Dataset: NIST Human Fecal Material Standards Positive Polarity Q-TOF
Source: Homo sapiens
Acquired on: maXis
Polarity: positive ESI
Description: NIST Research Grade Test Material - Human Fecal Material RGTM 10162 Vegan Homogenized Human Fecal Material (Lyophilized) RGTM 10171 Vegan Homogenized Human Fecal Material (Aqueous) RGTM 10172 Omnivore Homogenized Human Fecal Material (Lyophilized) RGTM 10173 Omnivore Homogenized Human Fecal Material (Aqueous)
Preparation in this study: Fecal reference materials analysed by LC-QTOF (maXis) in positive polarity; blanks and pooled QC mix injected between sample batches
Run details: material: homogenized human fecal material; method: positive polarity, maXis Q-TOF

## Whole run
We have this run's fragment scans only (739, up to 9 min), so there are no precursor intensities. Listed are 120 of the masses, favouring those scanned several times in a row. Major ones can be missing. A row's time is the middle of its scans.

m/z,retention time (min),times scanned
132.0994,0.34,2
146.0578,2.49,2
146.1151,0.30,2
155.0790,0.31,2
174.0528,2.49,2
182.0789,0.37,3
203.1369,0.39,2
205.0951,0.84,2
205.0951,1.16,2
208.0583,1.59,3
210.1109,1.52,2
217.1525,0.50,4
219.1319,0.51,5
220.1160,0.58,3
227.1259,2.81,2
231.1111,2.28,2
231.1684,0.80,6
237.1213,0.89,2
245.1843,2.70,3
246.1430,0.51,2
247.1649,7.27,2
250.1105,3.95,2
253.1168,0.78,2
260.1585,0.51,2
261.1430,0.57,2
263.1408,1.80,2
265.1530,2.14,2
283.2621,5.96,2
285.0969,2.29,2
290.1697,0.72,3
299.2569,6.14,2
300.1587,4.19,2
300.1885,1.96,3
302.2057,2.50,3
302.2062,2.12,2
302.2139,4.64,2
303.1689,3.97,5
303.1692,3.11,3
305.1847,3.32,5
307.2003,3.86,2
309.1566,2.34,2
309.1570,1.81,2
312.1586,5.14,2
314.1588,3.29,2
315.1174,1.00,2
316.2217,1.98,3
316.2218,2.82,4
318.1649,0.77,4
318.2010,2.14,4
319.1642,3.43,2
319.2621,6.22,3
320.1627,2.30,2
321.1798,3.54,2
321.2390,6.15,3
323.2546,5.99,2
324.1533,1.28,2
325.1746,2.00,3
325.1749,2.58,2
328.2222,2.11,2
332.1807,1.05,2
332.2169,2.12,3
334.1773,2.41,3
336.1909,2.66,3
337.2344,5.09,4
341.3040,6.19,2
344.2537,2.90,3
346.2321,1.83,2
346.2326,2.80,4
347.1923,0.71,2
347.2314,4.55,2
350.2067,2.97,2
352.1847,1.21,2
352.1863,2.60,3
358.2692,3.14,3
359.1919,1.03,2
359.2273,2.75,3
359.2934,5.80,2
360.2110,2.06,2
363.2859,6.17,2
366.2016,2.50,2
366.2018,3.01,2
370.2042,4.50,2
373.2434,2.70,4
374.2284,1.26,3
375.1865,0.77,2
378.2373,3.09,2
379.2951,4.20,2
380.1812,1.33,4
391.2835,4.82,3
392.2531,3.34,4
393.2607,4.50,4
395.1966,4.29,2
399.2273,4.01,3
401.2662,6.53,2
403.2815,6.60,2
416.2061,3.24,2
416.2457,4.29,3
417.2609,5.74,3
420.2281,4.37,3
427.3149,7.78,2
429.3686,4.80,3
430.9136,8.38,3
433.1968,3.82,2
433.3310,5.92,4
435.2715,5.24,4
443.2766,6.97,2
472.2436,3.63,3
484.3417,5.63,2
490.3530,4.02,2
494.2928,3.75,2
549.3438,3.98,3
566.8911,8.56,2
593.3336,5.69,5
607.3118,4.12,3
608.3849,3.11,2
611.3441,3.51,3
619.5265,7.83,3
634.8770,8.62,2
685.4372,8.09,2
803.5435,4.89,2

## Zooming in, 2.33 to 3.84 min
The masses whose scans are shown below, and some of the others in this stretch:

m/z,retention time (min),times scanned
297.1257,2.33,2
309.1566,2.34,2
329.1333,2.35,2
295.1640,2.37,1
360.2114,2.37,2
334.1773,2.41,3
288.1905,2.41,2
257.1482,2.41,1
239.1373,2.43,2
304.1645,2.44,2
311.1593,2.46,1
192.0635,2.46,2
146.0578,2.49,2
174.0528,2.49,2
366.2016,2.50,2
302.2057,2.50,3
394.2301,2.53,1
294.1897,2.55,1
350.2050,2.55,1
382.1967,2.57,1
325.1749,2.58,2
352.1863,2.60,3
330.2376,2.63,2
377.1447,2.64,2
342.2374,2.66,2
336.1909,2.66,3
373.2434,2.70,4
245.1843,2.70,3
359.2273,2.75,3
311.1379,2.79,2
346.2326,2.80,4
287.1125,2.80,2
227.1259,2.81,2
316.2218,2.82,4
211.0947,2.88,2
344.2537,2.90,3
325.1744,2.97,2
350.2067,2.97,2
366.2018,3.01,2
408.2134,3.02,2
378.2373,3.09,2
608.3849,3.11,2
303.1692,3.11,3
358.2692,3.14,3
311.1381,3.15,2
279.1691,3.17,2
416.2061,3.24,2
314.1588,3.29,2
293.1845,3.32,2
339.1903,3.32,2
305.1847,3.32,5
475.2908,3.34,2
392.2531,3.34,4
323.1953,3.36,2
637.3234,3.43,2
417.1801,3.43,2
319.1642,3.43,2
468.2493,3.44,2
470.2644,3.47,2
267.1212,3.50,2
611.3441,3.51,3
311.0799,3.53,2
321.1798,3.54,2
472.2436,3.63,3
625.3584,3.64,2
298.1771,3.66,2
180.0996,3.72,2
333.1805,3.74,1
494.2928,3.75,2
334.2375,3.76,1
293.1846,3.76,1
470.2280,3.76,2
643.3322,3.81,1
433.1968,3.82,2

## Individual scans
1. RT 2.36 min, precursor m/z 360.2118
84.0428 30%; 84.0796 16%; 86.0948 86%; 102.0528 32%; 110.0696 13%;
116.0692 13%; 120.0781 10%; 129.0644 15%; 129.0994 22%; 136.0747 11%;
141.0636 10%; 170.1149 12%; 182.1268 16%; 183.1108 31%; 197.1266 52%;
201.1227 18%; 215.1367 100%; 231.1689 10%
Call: [M+H]+ of C16H29N3O6; a weak lead is Glu-Val-Leu, CC(C)CC(NC(=O)C(NC(=O)C(N)CCC(=O)O)C(C)C)C(=O)O or something close to it. (p = 0.51).
Peak assignments: 231.1689 = C11H23N2O3+; 215.1367 = C10H19N2O3+; 201.1227 = C9H17N2O3+; 197.1266 = C10H17N2O2+; 183.1108 = C9H15N2O2+; 182.1268 = C9H16N3O+; 170.1149 = C9H16NO2+; 141.0636 = C6H9N2O2+; 136.0747 = C8H10NO+; 129.0644 = C5H9N2O2+; 116.0692 = C5H10NO2+; 110.0696 = C5H8N3+; 102.0528 = C4H8NO2+; 86.0948 = C5H12N+; 84.0796 = C5H10N+; 84.0428 = C4H6NO+
Structure candidates for C16H29N3O6 [M+H]+, most likely first: Glu-Val-Leu, CC(C)CC(NC(=O)C(NC(=O)C(N)CCC(=O)O)C(C)C)C(=O)O (0.11); Glu-Leu-Val, CC(C)CC(NC(=O)C(N)CCC(=O)O)C(=O)NC(C(=O)O)C(C)C (0.09); Glu-Val-Ile, CCC(C)C(NC(=O)C(NC(=O)C(N)CCC(=O)O)C(C)C)C(=O)O (0.04); Glu-Ile-Val, CCC(C)C(NC(=O)C(N)CCC(=O)O)C(=O)NC(C(=O)O)C(C)C (0.04); other (0.72)

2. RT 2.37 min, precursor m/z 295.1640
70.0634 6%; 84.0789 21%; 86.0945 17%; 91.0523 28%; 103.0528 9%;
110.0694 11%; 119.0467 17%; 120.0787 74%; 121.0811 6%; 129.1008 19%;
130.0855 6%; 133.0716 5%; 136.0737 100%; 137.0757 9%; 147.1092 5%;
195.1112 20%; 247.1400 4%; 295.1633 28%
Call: Likely H-Tyr-Leu-OH, CC(C)CC(NC(=O)C(N)Cc1ccc(O)cc1)C(=O)O or a close isomer (C15H22N2O4, [M+H]+). (p = 0.87). Class: Carboxylic acids and derivatives.
Peak assignments: 295.1633 = C15H23N2O4+ precursor; 247.1400 = C14H19N2O2+ loss of CH4O2; 195.1112 = C10H15N2O2+; 136.0737 = C8H10NO+; 130.0855 = C6H12NO2+; 129.1008 = C6H13N2O+; 119.0467 = C8H7O+; 103.0528 = C8H7+; 91.0523 = C7H7+; 86.0945 = C5H12N+; 84.0789 = C5H10N+; 70.0634 = C4H8N+

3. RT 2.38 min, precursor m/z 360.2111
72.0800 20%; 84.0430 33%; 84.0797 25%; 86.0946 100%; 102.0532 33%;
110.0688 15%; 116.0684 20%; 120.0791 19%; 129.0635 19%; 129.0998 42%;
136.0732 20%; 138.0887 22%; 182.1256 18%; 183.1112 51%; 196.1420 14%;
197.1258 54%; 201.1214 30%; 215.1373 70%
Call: [M+H]+ of C16H29N3O6; a weak lead is Glu-Val-Leu, CC(C)CC(NC(=O)C(NC(=O)C(N)CCC(=O)O)C(C)C)C(=O)O or something close to it. (p = 0.51).
Peak assignments: 215.1373 = C10H19N2O3+; 201.1214 = C9H17N2O3+; 197.1258 = C10H17N2O2+; 196.1420 = C10H18N3O+; 183.1112 = C9H15N2O2+; 182.1256 = C9H16N3O+; 138.0887 = C8H12NO+; 136.0732 = C8H10NO+; 129.0998 = C6H13N2O+; 129.0635 = C5H9N2O2+; 116.0684 = C5H10NO2+; 110.0688 = C5H8N3+; 102.0532 = C4H8NO2+; 86.0946 = C5H12N+; 84.0797 = C5H10N+; 84.0430 = C4H6NO+; 72.0800 = C4H10N+
Structure candidates for C16H29N3O6 [M+H]+, most likely first: Glu-Val-Leu, CC(C)CC(NC(=O)C(NC(=O)C(N)CCC(=O)O)C(C)C)C(=O)O (0.11); Glu-Leu-Val, CC(C)CC(NC(=O)C(N)CCC(=O)O)C(=O)NC(C(=O)O)C(C)C (0.09); Glu-Val-Ile, CCC(C)C(NC(=O)C(NC(=O)C(N)CCC(=O)O)C(C)C)C(=O)O (0.04); Glu-Ile-Val, CCC(C)C(NC(=O)C(N)CCC(=O)O)C(=O)NC(C(=O)O)C(C)C (0.04); other (0.72)

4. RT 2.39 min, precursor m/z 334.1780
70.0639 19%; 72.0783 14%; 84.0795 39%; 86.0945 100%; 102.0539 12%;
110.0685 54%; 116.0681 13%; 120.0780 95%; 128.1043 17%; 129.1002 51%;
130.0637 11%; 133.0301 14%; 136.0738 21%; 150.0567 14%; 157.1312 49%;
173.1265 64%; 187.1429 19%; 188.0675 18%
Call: Ion C14H28N3O4S+, likely [M+H]+ of C14H27N3O4S; structure open. This scan alone may not settle the call. (p = 0.91).
Peak assignments: 187.1429 = C9H19N2O2+; 173.1265 = C8H17N2O2+; 157.1312 = C8H17N2O+; 150.0567 = C5H12NO2S+; 136.0738 = C8H10NO+; 133.0301 = C5H9O2S+; 130.0637 = C9H8N+; 129.1002 = C6H13N2O+; 128.1043 = C7H14NO+; 116.0681 = C5H10NO2+; 102.0539 = C4H8NO2+; 86.0945 = C5H12N+; 84.0795 = C5H10N+; 70.0639 = C4H8N+

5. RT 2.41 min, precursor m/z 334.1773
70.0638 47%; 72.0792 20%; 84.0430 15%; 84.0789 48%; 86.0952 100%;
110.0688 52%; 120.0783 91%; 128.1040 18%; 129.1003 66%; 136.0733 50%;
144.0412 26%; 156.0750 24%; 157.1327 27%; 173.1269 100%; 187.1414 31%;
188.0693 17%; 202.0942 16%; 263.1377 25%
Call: Ion C14H28N3O4S+, likely [M+H]+ of C14H27N3O4S; structure open. This scan alone may not settle the call. (p = 0.88).
Peak assignments: 263.1377 = C11H23N2O3S+ loss of C3H5NO; 202.0942 = C11H12N3O+; 187.1414 = C9H19N2O2+; 173.1269 = C8H17N2O2+; 157.1327 = C8H17N2O+; 156.0750 = C6H10N3O2+; 136.0733 = C8H10NO+; 129.1003 = C6H13N2O+; 110.0688 = C5H8N3+; 86.0952 = C5H12N+; 84.0789 = C5H10N+; 84.0430 = C4H6NO+; 72.0792 = C4H10N+; 70.0638 = C4H8N+

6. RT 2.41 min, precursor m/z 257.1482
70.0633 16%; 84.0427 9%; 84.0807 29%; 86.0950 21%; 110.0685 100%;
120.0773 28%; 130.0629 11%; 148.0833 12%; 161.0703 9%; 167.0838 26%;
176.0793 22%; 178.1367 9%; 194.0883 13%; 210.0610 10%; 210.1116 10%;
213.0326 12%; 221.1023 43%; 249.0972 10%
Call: Ion formula probably C12H21N2O4+. This ion alone may not settle the call.

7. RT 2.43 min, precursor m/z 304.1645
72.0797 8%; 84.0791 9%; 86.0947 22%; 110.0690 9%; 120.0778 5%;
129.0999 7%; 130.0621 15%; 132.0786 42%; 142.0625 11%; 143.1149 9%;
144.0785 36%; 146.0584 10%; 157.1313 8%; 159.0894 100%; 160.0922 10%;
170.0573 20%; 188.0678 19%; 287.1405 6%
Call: Likely tryptophylvaline, CC(C)C(NC(=O)C(N)Cc1c[nH]c2ccccc12)C(=O)O or a close isomer (C16H21N3O3, [M+H]+). (p = 0.72). Class: Carboxylic acids and derivatives.
Peak assignments: 188.0678 = C11H10NO2+; 170.0573 = C11H8NO+; 159.0894 = C10H11N2+; 157.1313 = C8H17N2O+; 146.0584 = C9H8NO+; 144.0785 = C10H10N+; 142.0625 = C10H8N+; 132.0786 = C9H10N+; 129.0999 = C6H13N2O+; 110.0690 = C5H8N3+; 86.0947 = C5H12N+; 84.0791 = C5H10N+; 72.0797 = C4H10N+

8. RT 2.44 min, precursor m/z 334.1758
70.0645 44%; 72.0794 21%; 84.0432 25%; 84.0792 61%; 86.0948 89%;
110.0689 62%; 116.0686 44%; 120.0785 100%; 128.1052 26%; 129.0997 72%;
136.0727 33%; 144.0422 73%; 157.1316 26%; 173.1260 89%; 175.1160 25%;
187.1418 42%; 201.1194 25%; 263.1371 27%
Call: Ion formula probably C14H28N3O4S+. This scan alone may not settle the call. (p = 0.57).
Peak assignments: 187.1418 = C9H19N2O2+; 173.1260 = C8H17N2O2+; 157.1316 = C8H17N2O+; 144.0422 = C9H6NO+; 129.0997 = C6H13N2O+; 128.1052 = C7H14NO+; 116.0686 = C5H10NO2+; 110.0689 = C5H8N3+; 86.0948 = C5H12N+; 84.0792 = C5H10N+; 84.0432 = C4H6NO+; 72.0794 = C4H10N+; 70.0645 = C4H8N+

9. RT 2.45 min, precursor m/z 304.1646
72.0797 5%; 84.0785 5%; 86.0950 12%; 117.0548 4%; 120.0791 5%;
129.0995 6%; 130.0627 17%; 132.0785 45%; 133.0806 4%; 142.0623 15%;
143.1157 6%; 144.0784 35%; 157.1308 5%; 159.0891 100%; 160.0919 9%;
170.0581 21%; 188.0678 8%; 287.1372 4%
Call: Likely tryptophylvaline, CC(C)C(NC(=O)C(N)Cc1c[nH]c2ccccc12)C(=O)O or a close isomer (C16H21N3O3, [M+H]+). (p = 0.71).
Peak assignments: 188.0678 = C11H10NO2+; 170.0581 = C11H8NO+; 159.0891 = C10H11N2+; 157.1308 = C8H17N2O+; 144.0784 = C10H10N+; 143.1157 = C7H15N2O+; 142.0623 = C10H8N+; 132.0785 = C9H10N+; 130.0627 = C9H8N+; 129.0995 = C6H13N2O+; 86.0950 = C5H12N+; 84.0785 = C5H10N+; 72.0797 = C4H10N+

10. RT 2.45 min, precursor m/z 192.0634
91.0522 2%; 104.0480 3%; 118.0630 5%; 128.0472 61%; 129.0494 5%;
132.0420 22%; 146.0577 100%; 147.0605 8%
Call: [M+H]+ of C10H9NO3, probably (2-oxo-2,3-dihydro-1H-indol-3-yl)acetic acid, O=C(O)CC1C(O)=Nc2ccccc21. (p = 0.88). Class: Indoles and derivatives.
Peak assignments: 146.0577 = C9H8NO+ loss of CH2O2; 132.0420 = C8H6NO+ (piece *C1C(O)=Nc2ccccc21); 128.0472 = C9H6N+ loss of CH2O2 + H2O; 118.0630 = C8H8N+ loss of C2H2O3
Structure candidates for C10H9NO3 [M+H]+, most likely first: (2-oxo-2,3-dihydro-1H-indol-3-yl)acetic acid, O=C(O)CC1C(O)=Nc2ccccc21 (0.88); other (0.12)

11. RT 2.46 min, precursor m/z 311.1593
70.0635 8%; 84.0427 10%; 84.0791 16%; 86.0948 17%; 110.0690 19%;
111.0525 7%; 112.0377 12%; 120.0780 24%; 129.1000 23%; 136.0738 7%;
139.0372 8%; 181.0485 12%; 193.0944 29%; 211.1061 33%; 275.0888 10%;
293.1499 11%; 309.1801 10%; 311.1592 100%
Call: Ion formula probably C15H23N2O5+. (p = 0.53).
Peak assignments: 311.1592 = C15H23N2O5+ precursor; 211.1061 = C10H15N2O3+; 193.0944 = C10H13N2O2+; 181.0485 = C9H9O4+; 139.0372 = C7H7O3+; 136.0738 = C8H10NO+; 129.1000 = C6H13N2O+; 112.0377 = C5H6NO2+; 86.0948 = C5H12N+; 84.0791 = C5H10N+; 84.0427 = C4H6NO+; 70.0635 = C4H8N+

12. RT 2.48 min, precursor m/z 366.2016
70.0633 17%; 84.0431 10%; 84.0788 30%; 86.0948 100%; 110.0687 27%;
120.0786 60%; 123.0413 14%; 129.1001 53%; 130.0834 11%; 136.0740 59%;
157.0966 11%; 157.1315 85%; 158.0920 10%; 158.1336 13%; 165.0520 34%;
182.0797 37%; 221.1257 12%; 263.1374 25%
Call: [M+H]+ of C18H27N3O5; a weak lead is Ala-Leu-Tyr, CC(C)CC(NC(=O)C(C)N)C(=O)NC(Cc1ccc(O)cc1)C(=O)O or something close to it. (p = 0.51).
Peak assignments: 263.1374 = C14H19N2O3+; 221.1257 = C12H17N2O2+; 182.0797 = C9H12NO3+; 165.0520 = C9H9O3+; 157.1315 = C8H17N2O+; 157.0966 = C7H13N2O2+; 136.0740 = C8H10NO+; 129.1001 = C6H13N2O+; 110.0687 = C5H8N3+; 86.0948 = C5H12N+; 84.0788 = C5H10N+; 84.0431 = C4H6NO+; 70.0633 = C4H8N+
Structure candidates for C18H27N3O5 [M+H]+, most likely first: Ala-Leu-Tyr, CC(C)CC(NC(=O)C(C)N)C(=O)NC(Cc1ccc(O)cc1)C(=O)O (0.06); Leu-Ala-Tyr, CC(C)CC(N)C(=O)NC(C)C(=O)NC(Cc1ccc(O)cc1)C(=O)O (0.06); Ile-Ala-Tyr, CCC(C)C(N)C(=O)NC(C)C(=O)NC(Cc1ccc(O)cc1)C(=O)O (0.05); Ala-Ile-Tyr, CCC(C)C(NC(=O)C(C)N)C(=O)NC(Cc1ccc(O)cc1)C(=O)O (0.04); other (0.79)

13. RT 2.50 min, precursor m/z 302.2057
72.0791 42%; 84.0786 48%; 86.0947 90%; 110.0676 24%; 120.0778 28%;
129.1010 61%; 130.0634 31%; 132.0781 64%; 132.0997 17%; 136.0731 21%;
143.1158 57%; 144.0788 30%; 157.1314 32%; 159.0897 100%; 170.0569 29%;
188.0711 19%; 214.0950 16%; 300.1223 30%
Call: Ion C14H28N3O4+, likely [M+H]+ of C14H27N3O4; structure open. (p = 0.89).
Peak assignments: 159.0897 = C10H11N2+; 157.1314 = C8H17N2O+; 144.0788 = C10H10N+; 143.1158 = C7H15N2O+; 136.0731 = C8H10NO+; 132.0997 = C6H14NO2+; 132.0781 = C9H10N+; 130.0634 = C9H8N+; 129.1010 = C6H13N2O+; 86.0947 = C5H12N+; 84.0786 = C5H10N+; 72.0791 = C4H10N+

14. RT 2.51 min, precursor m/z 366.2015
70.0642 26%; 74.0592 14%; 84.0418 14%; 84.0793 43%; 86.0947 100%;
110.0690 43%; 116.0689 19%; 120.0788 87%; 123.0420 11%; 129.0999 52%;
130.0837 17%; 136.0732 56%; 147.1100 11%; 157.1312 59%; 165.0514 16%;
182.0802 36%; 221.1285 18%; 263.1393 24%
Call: [M+H]+ of C18H27N3O5; a weak lead is Ala-Leu-Tyr, CC(C)CC(NC(=O)C(C)N)C(=O)NC(Cc1ccc(O)cc1)C(=O)O or something close to it. (p = 0.51).
Peak assignments: 221.1285 = C17H17+; 182.0802 = C9H12NO3+; 157.1312 = C8H17N2O+; 147.1100 = C6H15N2O2+; 136.0732 = C8H10NO+; 130.0837 = C6H12NO2+; 129.0999 = C6H13N2O+; 123.0420 = C7H7O2+; 116.0689 = C5H10NO2+; 110.0690 = C5H8N3+; 86.0947 = C5H12N+; 84.0793 = C5H10N+; 74.0592 = C3H8NO+; 70.0642 = C4H8N+
Structure candidates for C18H27N3O5 [M+H]+, most likely first: Ala-Leu-Tyr, CC(C)CC(NC(=O)C(C)N)C(=O)NC(Cc1ccc(O)cc1)C(=O)O (0.06); Leu-Ala-Tyr, CC(C)CC(N)C(=O)NC(C)C(=O)NC(Cc1ccc(O)cc1)C(=O)O (0.06); Ile-Ala-Tyr, CCC(C)C(N)C(=O)NC(C)C(=O)NC(Cc1ccc(O)cc1)C(=O)O (0.05); Ala-Ile-Tyr, CCC(C)C(NC(=O)C(C)N)C(=O)NC(Cc1ccc(O)cc1)C(=O)O (0.04); other (0.79)

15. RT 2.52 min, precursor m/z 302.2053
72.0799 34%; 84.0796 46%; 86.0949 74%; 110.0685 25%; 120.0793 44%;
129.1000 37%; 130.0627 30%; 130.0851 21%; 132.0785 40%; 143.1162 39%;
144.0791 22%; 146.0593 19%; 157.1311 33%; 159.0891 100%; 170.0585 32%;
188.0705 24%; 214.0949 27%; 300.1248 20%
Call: Ion C14H28N3O4+, likely [M+H]+ of C14H27N3O4; structure open. This scan alone may not settle the call. (p = 0.80).
Peak assignments: 159.0891 = C10H11N2+; 157.1311 = C8H17N2O+; 146.0593 = C9H8NO+; 144.0791 = C10H10N+; 143.1162 = C7H15N2O+; 132.0785 = C9H10N+; 130.0851 = C6H12NO2+; 130.0627 = C9H8N+; 129.1000 = C6H13N2O+; 86.0949 = C5H12N+; 84.0796 = C5H10N+; 72.0799 = C4H10N+
Structure candidates for C14H27N3O4 [M+H]+, most likely first: Ala-Leu-Val, CC(C)CC(NC(=O)C(C)N)C(=O)NC(C(=O)O)C(C)C (0.09); Ala-Ile-Val, CCC(C)C(NC(=O)C(C)N)C(=O)NC(C(=O)O)C(C)C (0.08); other (0.83)

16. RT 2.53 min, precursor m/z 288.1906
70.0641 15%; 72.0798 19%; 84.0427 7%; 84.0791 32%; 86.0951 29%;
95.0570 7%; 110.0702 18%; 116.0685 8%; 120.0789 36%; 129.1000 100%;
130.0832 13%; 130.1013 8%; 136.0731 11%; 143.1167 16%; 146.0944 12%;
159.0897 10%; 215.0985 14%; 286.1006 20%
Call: Ion formula probably C13H26N3O4+. (p = 0.55).
Peak assignments: 159.0897 = C10H11N2+; 146.0944 = C10H12N+; 143.1167 = C7H15N2O+; 136.0731 = C8H10NO+; 129.1000 = C6H13N2O+; 116.0685 = C5H10NO2+; 110.0702 = C5H8N3+; 86.0951 = C5H12N+; 84.0791 = C5H10N+; 84.0427 = C4H6NO+; 72.0798 = C4H10N+; 70.0641 = C4H8N+
Structure candidates for C13H25N3O4 [M+H]+, most likely first: Gly-Val-Ile, CCC(C)C(NC(=O)C(NC(=O)CN)C(C)C)C(=O)O (0.19); Gly-Val-Leu, CC(C)CC(NC(=O)C(NC(=O)CN)C(C)C)C(=O)O (0.10); Val-Gly-Ile, CCC(C)C(NC(=O)CNC(=O)C(N)C(C)C)C(=O)O (0.06); Gly-Ile-Val, CCC(C)C(NC(=O)CN)C(=O)NC(C(=O)O)C(C)C (0.04); other (0.61)

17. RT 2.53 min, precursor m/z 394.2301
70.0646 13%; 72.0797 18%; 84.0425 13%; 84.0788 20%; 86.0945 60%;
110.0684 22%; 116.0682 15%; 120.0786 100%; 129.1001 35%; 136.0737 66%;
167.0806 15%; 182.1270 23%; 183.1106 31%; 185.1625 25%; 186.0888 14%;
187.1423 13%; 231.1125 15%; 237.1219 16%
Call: Ion formula probably C20H32N3O5+. (p = 0.67).
Peak assignments: 237.1219 = C12H17N2O3+; 231.1125 = C18H15+; 187.1423 = C9H19N2O2+; 186.0888 = C12H12NO+; 185.1625 = C10H21N2O+; 183.1106 = C9H15N2O2+; 182.1270 = C9H16N3O+; 167.0806 = C8H11N2O2+; 136.0737 = C8H10NO+; 129.1001 = C6H13N2O+; 116.0682 = C5H10NO2+; 86.0945 = C5H12N+; 84.0788 = C5H10N+; 84.0425 = C4H6NO+; 72.0797 = C4H10N+; 70.0646 = C4H8N+

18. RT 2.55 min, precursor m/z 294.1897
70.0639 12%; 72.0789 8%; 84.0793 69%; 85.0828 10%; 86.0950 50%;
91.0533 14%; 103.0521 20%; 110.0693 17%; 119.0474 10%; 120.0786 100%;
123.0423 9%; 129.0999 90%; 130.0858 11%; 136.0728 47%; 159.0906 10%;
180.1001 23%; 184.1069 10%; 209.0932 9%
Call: Fragments with one fitting formula: 130.0858 C6H12NO2+, 91.0533 C7H7+, 86.0950 C5H12N+, 84.0793 C5H10N+, 72.0789 C4H10N+, 70.0639 C4H8N+. Often a marker: 86.0950 (leucine or isoleucine immonium), 84.0793 (lysine or pipecolate immonium); isomers are possible. Formula: undetermined. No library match.

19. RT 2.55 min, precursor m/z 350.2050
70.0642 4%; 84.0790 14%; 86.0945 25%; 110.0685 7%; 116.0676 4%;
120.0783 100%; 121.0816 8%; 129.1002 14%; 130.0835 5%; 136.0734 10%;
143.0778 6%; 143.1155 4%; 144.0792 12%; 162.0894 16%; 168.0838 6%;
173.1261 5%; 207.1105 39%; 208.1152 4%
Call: [M+H]+ of C18H27N3O4; a weak lead is Leu-Ala-Phe, CC(C)CC(N)C(=O)NC(C)C(=O)NC(Cc1ccccc1)C(=O)O or something close to it. (p = 0.50).
Peak assignments: 207.1105 = C11H15N2O2+; 173.1261 = C8H17N2O2+; 162.0894 = C10H12NO+; 144.0792 = C10H10N+; 143.1155 = C7H15N2O+; 136.0734 = C8H10NO+; 130.0835 = C6H12NO2+; 129.1002 = C6H13N2O+; 86.0945 = C5H12N+; 84.0790 = C5H10N+

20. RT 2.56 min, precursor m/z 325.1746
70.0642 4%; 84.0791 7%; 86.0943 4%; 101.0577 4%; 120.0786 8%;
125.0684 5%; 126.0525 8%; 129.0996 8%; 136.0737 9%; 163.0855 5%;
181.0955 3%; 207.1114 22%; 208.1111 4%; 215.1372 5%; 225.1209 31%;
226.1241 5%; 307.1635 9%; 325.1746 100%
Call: Ion formula probably C16H25N2O5+. This scan alone may not settle the call. (p = 0.58).
Peak assignments: 325.1746 = C16H25N2O5+ precursor; 307.1635 = C16H23N2O4+ loss of H2O; 225.1209 = C11H17N2O3+; 215.1372 = C10H19N2O3+; 208.1111 = C15H14N+; 207.1114 = C11H15N2O2+; 181.0955 = C9H13N2O2+; 163.0855 = C9H11N2O+; 136.0737 = C8H10NO+; 129.0996 = C6H13N2O+; 126.0525 = C6H8NO2+; 125.0684 = C6H9N2O+; 101.0577 = C5H9O2+; 86.0943 = C5H12N+; 84.0791 = C5H10N+; 70.0642 = C4H8N+

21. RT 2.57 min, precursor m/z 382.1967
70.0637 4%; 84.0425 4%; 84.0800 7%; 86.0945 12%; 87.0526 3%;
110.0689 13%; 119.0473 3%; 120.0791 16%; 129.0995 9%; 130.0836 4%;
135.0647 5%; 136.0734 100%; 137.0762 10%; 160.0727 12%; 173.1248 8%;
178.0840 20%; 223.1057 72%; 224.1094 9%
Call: [M+H]+ of C18H27N3O6; a weak lead is Ser-Tyr-Ile, CCC(C)C(NC(=O)C(Cc1ccc(O)cc1)NC(=O)C(N)CO)C(=O)O or something close to it. (p = 0.51).
Peak assignments: 223.1057 = C11H15N2O3+; 178.0840 = C10H12NO2+; 160.0727 = C10H10NO+; 136.0734 = C8H10NO+; 135.0647 = C5H11O4+; 110.0689 = C5H8N3+; 86.0945 = C5H12N+; 84.0800 = C5H10N+
Structure candidates for C18H27N3O6 [M+H]+, most likely first: Ser-Tyr-Ile, CCC(C)C(NC(=O)C(Cc1ccc(O)cc1)NC(=O)C(N)CO)C(=O)O (0.17); Ser-Tyr-Leu, CC(C)CC(NC(=O)C(Cc1ccc(O)cc1)NC(=O)C(N)CO)C(=O)O (0.13); other (0.70)

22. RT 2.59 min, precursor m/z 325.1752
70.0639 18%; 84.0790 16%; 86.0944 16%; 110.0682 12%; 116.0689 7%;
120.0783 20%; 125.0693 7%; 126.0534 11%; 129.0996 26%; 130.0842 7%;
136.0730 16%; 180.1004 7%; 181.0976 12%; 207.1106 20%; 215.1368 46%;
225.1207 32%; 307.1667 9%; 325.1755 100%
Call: Ion formula probably C16H25N2O5+. This scan alone may not settle the call. (p = 0.58).
Peak assignments: 325.1755 = C16H25N2O5+ precursor; 225.1207 = C11H17N2O3+; 215.1368 = C10H19N2O3+; 207.1106 = C11H15N2O2+; 180.1004 = C10H14NO2+; 136.0730 = C8H10NO+; 130.0842 = C6H12NO2+; 129.0996 = C6H13N2O+; 126.0534 = C6H8NO2+; 125.0693 = C6H9N2O+; 116.0689 = C5H10NO2+; 86.0944 = C5H12N+; 84.0790 = C5H10N+; 70.0639 = C4H8N+

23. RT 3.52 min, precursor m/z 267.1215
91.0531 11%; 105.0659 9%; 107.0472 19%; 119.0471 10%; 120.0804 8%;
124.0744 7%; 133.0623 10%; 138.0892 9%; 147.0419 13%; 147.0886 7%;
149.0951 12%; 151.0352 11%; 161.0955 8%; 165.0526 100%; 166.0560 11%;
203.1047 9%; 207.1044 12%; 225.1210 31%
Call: Ion C14H19O5+, likely [M+H]+ of C14H18O5; structure open. (p = 0.80).
Peak assignments: 203.1047 = C13H15O2+ loss of CH2O2 + H2O; 165.0526 = C9H9O3+; 161.0955 = C11H13O+; 149.0951 = C10H13O+; 147.0419 = C9H7O2+; 133.0623 = C9H9O+; 119.0471 = C8H7O+; 107.0472 = C7H7O+; 91.0531 = C7H7+

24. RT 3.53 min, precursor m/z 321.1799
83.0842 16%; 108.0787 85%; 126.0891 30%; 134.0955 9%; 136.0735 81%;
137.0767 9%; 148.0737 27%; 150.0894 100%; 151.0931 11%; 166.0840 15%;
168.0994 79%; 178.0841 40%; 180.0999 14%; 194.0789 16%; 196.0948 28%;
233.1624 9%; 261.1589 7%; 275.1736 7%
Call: Ion C17H25N2O4+, likely [M+H]+ of C17H24N2O4; structure open. This scan alone may not settle the call. (p = 0.83).
Peak assignments: 275.1736 = C16H23N2O2+ loss of CH2O2; 261.1589 = C15H21N2O2+ loss of C2H4O2; 233.1624 = C14H21N2O+ loss of C3H4O3; 196.0948 = C10H14NO3+; 194.0789 = C10H12NO3+; 180.0999 = C10H14NO2+; 178.0841 = C10H12NO2+; 168.0994 = C9H14NO2+; 166.0840 = C9H12NO2+; 150.0894 = C9H12NO+; 148.0737 = C9H10NO+; 136.0735 = C8H10NO+; 134.0955 = C9H12N+; 126.0891 = C7H12NO+; 108.0787 = C7H10N+; 83.0842 = C6H11+

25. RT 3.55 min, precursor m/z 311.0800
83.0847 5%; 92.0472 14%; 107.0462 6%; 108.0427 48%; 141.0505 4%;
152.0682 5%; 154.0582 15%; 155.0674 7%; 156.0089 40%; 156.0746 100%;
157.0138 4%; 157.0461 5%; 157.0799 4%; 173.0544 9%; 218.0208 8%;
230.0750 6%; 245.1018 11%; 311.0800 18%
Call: [M+H]+ of C12H14N4O4S, probably Sulfadimethoxine, COc1cc(NS(=O)(=O)c2ccc(N)cc2)nc(OC)n1. (p = 0.76). Class: Benzene and substituted derivatives.
Peak assignments: 311.0800 = C12H15N4O4S+ precursor; 245.1018 = C12H13N4O2+ loss of H2O2S; 218.0208 = C6H8N3O4S+ (piece *S(=O)(=O)Nc1cc(OC)nc(OC)n1); 173.0544 = C6H9N2O4+; 156.0746 = C6H10N3O2+ (piece *Nc1cc(OC)nc(OC)n1); 156.0089 = C6H6NO2S+ (piece *S(=O)(=O)c1ccc(N)cc1); 154.0582 = C6H8N3O2+ (piece *Nc1cc(OC)nc(OC)n1); 152.0682 = C8H10NO2+; 108.0427 = C6H6NO+; 92.0472 = C6H6N+ (piece *c1ccc(N)cc1); 83.0847 = C6H11+
Structure candidates for C12H14N4O4S [M+H]+, most likely first: Sulfadimethoxine, COc1cc(NS(=O)(=O)c2ccc(N)cc2)nc(OC)n1 (0.76); sulphamoprine, COc1cc(OC)nc(NS(=O)(=O)c2ccc(N)cc2)n1 (0.09); Sulfadoxine, COc1ncnc(NS(=O)(=O)c2ccc(N)cc2)c1OC (0.05); other (0.10)

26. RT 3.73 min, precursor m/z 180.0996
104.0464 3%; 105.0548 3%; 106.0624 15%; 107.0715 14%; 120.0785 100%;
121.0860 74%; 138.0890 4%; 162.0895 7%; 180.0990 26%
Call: Ion C10H14NO2+, likely [M+H]+ of C10H13NO2; structure open. (p = 0.81).
Peak assignments: 180.0990 = C10H14NO2+ precursor; 162.0895 = C10H12NO+ loss of H2O

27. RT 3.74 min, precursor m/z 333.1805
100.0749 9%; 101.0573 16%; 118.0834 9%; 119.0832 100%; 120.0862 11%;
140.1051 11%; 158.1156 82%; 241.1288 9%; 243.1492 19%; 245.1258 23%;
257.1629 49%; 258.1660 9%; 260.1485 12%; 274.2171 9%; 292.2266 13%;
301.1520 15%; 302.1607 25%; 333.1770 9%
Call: Reads as calcium adduct ion (CaC14H31NO5+). (p = 0.55)

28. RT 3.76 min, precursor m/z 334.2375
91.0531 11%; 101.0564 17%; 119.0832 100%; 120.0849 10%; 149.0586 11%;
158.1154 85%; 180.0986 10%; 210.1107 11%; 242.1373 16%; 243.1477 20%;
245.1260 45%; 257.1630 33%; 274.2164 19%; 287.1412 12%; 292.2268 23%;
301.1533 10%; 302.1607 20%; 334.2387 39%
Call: Ion formula probably C20H32NO3+. This scan alone may not settle the call. (p = 0.83).
Peak assignments: 210.1107 = C11H16NO3+; 180.0986 = C10H14NO2+; 158.1154 = C8H16NO2+; 149.0586 = C9H9O2+; 119.0832 = C9H11+; 91.0531 = C7H7+

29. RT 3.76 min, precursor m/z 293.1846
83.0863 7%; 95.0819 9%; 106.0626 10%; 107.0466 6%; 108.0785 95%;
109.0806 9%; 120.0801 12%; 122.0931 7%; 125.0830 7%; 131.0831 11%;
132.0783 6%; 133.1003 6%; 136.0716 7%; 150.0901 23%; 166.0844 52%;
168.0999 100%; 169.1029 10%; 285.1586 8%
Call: Formula candidates: C16H25N2O3+ 0.59. The first would be C16H24N2O3 as [M+H]+. Assuming C16H25N2O3+: fragments: 168.0999 C9H14NO2+, 166.0844 C9H12NO2+, 150.0901 C9H12NO+, 133.1003 C10H13+, 132.0783 C9H10N+, 131.0831 C10H11+, 108.0785 C7H10N+. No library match.

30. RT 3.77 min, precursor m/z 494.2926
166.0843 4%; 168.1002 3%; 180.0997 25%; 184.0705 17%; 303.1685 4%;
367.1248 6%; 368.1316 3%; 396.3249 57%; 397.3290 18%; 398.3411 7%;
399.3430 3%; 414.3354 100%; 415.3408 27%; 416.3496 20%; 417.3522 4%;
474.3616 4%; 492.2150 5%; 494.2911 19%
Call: Ion C27H44NO5S+, likely [M+H]+ of C27H43NO5S; structure open. (p = 0.76).
Peak assignments: 494.2911 = C27H44NO5S+ precursor; 414.3354 = C27H44NO2+ loss of SO3; 396.3249 = C27H42NO+ loss of H2O4S; 180.0997 = C10H14NO2+

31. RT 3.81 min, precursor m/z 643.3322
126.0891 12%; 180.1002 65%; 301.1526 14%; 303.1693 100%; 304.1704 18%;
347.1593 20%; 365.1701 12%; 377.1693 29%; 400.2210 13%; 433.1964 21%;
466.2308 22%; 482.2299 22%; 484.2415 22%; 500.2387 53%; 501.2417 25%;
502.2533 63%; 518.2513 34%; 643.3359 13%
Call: Ion formula probably C28H47N6O11+. The call may need more than this one scan. (p = 0.53).
Peak assignments: 377.1693 = C19H25N2O6+; 301.1526 = C17H21N2O3+; 180.1002 = C10H14NO2+; 126.0891 = C7H12NO+

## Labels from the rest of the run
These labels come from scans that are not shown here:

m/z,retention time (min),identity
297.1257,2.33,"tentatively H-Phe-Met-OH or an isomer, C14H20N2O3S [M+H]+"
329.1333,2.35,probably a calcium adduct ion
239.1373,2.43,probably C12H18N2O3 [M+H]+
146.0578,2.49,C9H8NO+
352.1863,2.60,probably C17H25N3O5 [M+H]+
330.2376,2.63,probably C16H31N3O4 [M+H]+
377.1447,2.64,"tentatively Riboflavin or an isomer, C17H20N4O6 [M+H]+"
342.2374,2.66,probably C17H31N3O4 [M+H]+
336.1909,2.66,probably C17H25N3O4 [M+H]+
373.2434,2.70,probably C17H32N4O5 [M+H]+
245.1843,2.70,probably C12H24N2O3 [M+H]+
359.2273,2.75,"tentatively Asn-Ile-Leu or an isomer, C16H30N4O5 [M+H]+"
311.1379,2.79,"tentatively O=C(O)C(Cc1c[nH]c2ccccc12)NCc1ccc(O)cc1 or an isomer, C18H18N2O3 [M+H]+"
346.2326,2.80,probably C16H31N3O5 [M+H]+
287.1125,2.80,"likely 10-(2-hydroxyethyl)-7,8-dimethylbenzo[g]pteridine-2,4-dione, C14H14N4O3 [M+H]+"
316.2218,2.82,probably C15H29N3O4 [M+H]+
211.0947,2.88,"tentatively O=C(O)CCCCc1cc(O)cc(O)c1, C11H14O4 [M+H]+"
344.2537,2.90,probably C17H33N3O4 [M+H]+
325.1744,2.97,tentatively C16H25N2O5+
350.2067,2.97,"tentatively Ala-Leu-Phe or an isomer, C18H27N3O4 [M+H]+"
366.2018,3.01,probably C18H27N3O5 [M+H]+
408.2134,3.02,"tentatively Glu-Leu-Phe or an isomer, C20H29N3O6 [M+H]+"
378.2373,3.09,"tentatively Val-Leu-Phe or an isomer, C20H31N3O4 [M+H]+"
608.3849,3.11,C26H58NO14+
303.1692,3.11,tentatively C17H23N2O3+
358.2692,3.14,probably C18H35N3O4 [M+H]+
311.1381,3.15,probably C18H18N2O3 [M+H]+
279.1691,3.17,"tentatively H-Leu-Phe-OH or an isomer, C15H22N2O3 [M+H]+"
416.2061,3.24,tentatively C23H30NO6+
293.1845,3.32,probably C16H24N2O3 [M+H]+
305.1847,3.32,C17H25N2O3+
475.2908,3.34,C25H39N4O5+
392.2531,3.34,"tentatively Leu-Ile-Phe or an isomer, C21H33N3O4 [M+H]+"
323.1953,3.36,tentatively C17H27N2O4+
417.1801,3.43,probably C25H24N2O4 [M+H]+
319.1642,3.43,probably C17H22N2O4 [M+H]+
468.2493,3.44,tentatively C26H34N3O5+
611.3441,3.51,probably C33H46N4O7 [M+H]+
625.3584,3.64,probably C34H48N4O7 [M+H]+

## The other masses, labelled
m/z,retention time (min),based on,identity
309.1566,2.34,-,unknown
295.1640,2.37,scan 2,"likely H-Tyr-Leu-OH or an isomer, C15H22N2O4 [M+H]+"
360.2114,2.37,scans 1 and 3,"tentatively Glu-Val-Leu or an isomer, C16H29N3O6 [M+H]+"
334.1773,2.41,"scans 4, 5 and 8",probably C14H27N3O4S [M+H]+
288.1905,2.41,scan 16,tentatively C13H26N3O4+
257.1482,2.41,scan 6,tentatively C12H21N2O4+
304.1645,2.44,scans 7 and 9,"likely tryptophylvaline or an isomer, C16H21N3O3 [M+H]+"
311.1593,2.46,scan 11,tentatively C15H23N2O5+
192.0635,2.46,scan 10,"likely (2-oxo-2,3-dihydro-1H-indol-3-yl)acetic acid, C10H9NO3 [M+H]+"
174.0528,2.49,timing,"probably [M+H-H2O]+ of the molecule that gives 192.0635 (likely (2-oxo-2,3-dihydro-1H-indol-3-yl)acetic acid)"
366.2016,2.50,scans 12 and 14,"tentatively Ala-Leu-Tyr or an isomer, C18H27N3O5 [M+H]+"
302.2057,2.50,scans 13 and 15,probably C14H27N3O4 [M+H]+
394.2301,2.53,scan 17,tentatively C20H32N3O5+
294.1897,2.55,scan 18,unknown
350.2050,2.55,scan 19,"tentatively Leu-Ala-Phe or an isomer, C18H27N3O4 [M+H]+"
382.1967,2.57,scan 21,"tentatively Ser-Tyr-Ile or an isomer, C18H27N3O6 [M+H]+"
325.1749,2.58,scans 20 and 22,tentatively C16H25N2O5+
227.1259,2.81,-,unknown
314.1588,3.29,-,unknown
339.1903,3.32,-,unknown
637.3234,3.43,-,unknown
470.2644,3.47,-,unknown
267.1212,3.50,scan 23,probably C14H18O5 [M+H]+
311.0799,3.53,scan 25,"likely Sulfadimethoxine, C12H14N4O4S [M+H]+, often an added standard"
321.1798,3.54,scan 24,probably C17H24N2O4 [M+H]+
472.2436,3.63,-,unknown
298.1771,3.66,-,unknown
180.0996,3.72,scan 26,probably C10H13NO2 [M+H]+
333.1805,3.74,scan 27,probably a calcium adduct ion
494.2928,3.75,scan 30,probably C27H43NO5S [M+H]+
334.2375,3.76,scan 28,tentatively C20H32NO3+
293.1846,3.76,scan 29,unknown
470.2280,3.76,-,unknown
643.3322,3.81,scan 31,tentatively C28H47N6O11+
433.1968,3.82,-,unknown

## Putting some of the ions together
- At 2.46 min, 2 masses probably come from one molecule, likely (2-oxo-2,3-dihydro-1H-indol-3-yl)acetic acid (C10H9NO3): 192.0635 [M+H]+ and 174.0528 [M+H-H2O]+.